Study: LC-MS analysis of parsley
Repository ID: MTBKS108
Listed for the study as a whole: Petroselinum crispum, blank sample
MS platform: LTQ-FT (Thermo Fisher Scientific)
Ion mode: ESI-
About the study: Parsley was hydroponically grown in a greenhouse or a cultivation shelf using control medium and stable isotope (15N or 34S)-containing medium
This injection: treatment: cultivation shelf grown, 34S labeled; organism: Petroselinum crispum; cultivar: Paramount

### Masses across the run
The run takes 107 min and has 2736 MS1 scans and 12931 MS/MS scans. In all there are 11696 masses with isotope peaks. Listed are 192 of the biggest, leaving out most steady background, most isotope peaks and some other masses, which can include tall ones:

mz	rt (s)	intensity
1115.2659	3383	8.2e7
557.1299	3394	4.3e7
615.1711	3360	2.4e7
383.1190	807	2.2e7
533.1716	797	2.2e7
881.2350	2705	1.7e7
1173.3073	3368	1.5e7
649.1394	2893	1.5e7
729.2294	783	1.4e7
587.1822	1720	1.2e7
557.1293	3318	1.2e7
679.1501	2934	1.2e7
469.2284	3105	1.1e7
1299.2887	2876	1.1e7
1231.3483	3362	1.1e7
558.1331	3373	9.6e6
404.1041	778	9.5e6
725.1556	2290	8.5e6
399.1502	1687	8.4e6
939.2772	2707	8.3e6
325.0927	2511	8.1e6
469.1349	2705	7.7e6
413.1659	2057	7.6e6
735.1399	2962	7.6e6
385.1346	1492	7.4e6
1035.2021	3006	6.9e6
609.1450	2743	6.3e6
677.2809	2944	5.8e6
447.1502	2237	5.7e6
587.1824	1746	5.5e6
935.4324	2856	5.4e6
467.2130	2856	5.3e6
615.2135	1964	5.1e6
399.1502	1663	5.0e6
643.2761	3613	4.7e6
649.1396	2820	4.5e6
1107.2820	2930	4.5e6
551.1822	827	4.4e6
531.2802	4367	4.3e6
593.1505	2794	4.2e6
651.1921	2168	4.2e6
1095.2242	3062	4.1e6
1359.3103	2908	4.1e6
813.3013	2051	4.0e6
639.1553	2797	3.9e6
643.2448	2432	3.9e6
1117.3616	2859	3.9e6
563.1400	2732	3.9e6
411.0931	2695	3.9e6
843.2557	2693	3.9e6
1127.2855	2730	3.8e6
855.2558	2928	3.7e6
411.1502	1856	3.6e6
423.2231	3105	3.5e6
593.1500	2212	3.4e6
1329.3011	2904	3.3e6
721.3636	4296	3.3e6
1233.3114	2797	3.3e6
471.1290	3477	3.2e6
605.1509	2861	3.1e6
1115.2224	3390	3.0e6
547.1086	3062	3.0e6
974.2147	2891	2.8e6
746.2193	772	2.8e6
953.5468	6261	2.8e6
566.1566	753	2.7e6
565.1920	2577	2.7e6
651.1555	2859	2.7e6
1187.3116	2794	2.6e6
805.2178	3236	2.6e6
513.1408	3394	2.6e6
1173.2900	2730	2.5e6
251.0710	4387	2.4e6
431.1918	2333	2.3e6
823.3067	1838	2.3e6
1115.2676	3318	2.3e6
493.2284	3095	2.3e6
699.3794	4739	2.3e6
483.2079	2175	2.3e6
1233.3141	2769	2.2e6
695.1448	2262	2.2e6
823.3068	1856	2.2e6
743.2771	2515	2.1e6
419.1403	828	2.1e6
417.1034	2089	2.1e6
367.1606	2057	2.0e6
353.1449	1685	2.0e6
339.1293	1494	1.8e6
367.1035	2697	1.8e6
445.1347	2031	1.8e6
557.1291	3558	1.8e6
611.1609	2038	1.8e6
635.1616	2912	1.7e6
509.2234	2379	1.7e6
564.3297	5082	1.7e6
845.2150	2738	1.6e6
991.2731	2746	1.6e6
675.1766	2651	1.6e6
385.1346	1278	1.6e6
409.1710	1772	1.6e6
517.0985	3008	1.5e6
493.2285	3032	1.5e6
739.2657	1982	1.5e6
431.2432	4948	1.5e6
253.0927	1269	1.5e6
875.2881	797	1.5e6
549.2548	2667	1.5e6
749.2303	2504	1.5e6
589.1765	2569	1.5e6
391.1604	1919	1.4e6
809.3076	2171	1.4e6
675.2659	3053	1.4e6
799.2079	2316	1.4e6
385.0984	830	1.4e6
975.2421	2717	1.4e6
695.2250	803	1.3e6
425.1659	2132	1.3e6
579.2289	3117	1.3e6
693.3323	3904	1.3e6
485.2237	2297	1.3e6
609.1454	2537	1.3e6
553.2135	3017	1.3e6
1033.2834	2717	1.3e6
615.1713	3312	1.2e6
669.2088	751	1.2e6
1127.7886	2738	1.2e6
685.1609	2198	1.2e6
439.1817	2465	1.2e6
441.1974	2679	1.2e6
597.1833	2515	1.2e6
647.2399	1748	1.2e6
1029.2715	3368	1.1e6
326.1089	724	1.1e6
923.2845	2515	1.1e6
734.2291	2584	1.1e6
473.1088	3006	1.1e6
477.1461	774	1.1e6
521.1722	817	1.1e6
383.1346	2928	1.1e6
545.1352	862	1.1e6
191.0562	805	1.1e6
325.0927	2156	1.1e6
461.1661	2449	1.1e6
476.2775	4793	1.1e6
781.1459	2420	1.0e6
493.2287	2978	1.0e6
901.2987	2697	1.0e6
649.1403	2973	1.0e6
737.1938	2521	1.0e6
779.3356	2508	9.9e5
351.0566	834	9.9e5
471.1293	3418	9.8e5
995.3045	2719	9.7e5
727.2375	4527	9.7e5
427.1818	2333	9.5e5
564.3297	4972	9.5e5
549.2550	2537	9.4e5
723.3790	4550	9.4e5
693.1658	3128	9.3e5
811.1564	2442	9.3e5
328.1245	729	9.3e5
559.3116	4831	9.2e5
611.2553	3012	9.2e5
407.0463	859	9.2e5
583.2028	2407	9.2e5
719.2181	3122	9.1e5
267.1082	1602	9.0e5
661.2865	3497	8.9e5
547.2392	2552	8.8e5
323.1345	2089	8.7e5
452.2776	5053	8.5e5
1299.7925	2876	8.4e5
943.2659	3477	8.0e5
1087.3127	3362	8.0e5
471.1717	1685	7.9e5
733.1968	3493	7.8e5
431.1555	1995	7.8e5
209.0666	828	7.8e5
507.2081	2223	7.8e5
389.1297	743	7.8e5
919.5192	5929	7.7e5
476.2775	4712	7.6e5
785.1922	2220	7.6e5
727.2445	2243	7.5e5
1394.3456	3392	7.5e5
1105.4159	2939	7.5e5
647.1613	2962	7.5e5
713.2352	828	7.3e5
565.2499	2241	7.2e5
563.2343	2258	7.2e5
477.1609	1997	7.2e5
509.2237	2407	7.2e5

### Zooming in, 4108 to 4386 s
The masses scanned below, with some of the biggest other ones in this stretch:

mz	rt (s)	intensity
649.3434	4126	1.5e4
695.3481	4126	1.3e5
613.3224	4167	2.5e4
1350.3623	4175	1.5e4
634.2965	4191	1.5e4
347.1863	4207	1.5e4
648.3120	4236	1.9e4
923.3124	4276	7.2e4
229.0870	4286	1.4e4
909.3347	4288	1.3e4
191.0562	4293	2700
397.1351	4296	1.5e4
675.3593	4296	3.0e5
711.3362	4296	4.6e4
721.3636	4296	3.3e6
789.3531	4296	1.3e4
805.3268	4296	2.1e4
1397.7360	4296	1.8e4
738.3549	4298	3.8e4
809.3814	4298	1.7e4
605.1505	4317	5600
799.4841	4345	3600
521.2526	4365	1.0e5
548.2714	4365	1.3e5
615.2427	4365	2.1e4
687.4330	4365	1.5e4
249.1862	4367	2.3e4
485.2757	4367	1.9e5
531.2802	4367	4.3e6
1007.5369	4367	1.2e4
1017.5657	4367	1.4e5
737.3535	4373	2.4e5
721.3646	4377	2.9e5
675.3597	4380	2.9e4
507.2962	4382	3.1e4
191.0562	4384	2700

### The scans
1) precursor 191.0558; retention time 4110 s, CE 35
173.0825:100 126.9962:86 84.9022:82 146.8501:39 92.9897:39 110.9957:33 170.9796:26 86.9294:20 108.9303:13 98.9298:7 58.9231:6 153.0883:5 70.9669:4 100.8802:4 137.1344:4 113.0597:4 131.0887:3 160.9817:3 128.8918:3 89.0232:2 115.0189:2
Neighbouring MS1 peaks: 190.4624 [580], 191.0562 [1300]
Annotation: Ion formula probably C7H11O6-. Some main peaks are unassigned, so the spectrum may be mixed.

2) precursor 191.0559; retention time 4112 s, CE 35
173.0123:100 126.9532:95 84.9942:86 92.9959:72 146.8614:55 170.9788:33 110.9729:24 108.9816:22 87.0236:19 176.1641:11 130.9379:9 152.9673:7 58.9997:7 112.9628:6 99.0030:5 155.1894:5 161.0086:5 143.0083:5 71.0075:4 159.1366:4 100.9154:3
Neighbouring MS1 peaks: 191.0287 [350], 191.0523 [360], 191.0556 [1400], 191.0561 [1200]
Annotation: Ion formula probably C7H11O6-. Some main peaks are unassigned, so the spectrum may be mixed. The spectrum may be mixed.

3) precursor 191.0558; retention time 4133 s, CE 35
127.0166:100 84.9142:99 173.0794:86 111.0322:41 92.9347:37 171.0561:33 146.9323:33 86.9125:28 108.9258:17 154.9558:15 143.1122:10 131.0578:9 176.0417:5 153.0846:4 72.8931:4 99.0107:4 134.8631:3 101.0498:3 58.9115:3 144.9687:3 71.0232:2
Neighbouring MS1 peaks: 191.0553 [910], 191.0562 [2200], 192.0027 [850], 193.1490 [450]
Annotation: Ion formula probably C7H11O6-. Some main peaks are unassigned, so the spectrum may be mixed.

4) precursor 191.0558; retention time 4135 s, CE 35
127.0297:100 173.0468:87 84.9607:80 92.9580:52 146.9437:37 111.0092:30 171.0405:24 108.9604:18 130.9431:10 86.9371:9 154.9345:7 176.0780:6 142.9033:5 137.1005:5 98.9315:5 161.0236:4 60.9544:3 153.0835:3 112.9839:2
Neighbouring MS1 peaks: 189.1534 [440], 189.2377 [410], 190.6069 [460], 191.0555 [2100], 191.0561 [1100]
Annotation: Ion C7H11O6-, likely [M-H]- of C7H12O6; structure open. Some main peaks are unassigned, so the spectrum may be mixed.

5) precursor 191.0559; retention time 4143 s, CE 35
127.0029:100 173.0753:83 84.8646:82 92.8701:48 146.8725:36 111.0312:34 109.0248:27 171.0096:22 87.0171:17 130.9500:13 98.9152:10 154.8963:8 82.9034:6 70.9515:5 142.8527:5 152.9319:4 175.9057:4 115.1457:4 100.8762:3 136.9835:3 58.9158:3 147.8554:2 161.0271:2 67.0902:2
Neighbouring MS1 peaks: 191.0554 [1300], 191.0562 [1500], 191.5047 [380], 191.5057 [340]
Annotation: The ion is C7H11O6-. Some main peaks are unassigned, so the spectrum may be mixed. The spectrum may be mixed.

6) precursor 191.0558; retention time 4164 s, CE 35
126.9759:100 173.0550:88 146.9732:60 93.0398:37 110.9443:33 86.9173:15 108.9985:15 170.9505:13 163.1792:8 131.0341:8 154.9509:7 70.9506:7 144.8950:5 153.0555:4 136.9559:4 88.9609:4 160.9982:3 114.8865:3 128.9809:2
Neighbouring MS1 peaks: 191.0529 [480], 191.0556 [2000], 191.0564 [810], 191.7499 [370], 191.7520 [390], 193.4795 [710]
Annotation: Ion formula probably C7H11O6-. Some main peaks are unassigned, so the spectrum may be mixed. The spectrum may be mixed.

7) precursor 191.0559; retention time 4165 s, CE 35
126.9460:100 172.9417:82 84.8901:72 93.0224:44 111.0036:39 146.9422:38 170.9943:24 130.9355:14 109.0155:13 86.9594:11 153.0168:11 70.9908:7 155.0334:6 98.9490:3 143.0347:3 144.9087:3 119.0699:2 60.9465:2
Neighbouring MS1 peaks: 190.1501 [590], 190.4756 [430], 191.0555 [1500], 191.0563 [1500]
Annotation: Ion formula probably C7H11O6-. Some main peaks are unassigned, so the spectrum may be mixed. The spectrum may be mixed.

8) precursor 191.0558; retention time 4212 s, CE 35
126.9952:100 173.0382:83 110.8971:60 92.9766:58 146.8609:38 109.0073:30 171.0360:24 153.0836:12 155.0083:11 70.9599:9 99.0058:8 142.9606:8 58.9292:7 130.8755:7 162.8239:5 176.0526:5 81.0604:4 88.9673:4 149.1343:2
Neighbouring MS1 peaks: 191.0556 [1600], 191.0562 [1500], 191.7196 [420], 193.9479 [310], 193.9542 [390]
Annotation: Ion formula probably C7H11O6-. Some main peaks are unassigned, so the spectrum may be mixed. The spectrum may be mixed.

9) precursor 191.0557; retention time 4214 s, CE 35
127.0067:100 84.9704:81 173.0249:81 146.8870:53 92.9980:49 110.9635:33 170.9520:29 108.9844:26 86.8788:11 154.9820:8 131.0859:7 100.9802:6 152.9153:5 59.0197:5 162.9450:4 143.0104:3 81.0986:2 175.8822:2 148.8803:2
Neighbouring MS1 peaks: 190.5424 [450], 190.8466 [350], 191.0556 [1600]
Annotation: Ion formula probably C7H11O6-. This scan alone may not settle the call. Some main peaks are unassigned, so the spectrum may be mixed.

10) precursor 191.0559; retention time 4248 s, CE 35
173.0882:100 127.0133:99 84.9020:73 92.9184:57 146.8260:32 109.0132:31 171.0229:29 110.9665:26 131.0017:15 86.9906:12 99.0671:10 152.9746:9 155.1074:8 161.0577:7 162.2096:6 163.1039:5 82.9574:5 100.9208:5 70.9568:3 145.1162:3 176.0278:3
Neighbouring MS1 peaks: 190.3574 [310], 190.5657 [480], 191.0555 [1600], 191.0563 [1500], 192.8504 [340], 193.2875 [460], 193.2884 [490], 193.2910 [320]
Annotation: Ion formula probably C7H11O6-. Some main peaks are unassigned, so the spectrum may be mixed. The spectrum may be mixed.

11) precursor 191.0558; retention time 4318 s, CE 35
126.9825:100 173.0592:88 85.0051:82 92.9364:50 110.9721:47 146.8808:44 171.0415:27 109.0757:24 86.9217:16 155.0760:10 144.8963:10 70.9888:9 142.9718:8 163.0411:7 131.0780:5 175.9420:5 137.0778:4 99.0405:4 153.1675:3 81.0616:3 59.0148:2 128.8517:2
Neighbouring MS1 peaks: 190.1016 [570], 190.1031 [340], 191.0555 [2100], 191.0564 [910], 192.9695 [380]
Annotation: Ion formula probably C7H11O6-. Some main peaks are unassigned, so the spectrum may be mixed.

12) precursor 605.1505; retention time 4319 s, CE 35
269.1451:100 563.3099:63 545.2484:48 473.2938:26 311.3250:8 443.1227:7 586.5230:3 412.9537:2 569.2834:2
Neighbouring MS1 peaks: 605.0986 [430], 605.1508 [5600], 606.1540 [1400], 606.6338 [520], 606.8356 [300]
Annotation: Ion formula probably C28H29O15-. This scan alone may not settle the call. Some main peaks are unassigned, so the spectrum may be mixed.

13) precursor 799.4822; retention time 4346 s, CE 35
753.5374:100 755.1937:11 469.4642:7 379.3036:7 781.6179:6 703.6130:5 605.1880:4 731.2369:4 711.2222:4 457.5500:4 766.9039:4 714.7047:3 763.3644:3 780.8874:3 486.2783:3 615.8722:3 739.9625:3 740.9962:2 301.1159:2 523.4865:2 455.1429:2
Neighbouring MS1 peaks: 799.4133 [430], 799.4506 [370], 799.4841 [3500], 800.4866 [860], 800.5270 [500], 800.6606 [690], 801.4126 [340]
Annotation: Ion formula probably C42H71O14-. This scan alone may not settle the call. Some main peaks are unassigned, so the spectrum may be mixed.

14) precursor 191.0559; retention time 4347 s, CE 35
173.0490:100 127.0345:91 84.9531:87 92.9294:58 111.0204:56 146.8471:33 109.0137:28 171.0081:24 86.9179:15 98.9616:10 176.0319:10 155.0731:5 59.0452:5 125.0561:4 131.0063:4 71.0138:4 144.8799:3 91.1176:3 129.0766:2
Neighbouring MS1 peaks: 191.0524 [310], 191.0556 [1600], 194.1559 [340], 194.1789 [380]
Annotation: Ion C7H11O6-, likely [M-H]- of C7H12O6; structure open. Some main peaks are unassigned, so the spectrum may be mixed.

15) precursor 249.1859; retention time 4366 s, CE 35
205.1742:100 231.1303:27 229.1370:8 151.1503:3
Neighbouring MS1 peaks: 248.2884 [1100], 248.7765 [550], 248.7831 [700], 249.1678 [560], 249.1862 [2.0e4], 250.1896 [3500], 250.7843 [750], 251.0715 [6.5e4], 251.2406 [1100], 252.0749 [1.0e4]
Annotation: Ion formula probably C16H25O2-. Some main peaks are unassigned, so the spectrum may be mixed.

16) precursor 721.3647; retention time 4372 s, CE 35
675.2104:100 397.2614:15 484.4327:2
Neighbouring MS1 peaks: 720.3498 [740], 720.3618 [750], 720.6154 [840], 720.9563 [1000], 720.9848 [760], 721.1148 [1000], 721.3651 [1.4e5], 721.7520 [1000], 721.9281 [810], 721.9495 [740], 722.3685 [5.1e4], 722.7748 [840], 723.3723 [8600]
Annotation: Ion formula probably C34H57O16-. Some main peaks are unassigned, so the spectrum may be mixed.

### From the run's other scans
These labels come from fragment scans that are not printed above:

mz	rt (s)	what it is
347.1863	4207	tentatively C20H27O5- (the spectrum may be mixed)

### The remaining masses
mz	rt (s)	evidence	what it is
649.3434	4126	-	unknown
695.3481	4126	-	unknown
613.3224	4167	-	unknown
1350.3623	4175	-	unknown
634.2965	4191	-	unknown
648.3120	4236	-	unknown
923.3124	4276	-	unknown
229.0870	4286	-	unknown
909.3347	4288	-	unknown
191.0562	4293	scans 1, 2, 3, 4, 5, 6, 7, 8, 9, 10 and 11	probably C7H12O6 [M-H]- (the spectrum may be mixed)
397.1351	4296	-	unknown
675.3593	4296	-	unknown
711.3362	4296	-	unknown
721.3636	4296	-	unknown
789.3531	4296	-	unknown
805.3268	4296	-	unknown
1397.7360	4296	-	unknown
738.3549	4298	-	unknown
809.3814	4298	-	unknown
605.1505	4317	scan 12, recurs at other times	tentatively C28H29O15- (the spectrum may be mixed) (perhaps background, or a peak's tail)
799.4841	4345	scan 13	tentatively C42H71O14- (the spectrum may be mixed)
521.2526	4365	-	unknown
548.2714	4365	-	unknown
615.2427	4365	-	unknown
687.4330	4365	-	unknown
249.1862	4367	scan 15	tentatively C16H25O2- (the spectrum may be mixed)
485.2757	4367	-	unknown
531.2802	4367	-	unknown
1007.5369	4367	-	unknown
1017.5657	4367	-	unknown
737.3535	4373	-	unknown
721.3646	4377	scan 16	tentatively C34H57O16- (the spectrum may be mixed)
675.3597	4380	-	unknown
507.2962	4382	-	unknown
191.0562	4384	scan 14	probably C7H12O6 [M-H]- (the spectrum may be mixed)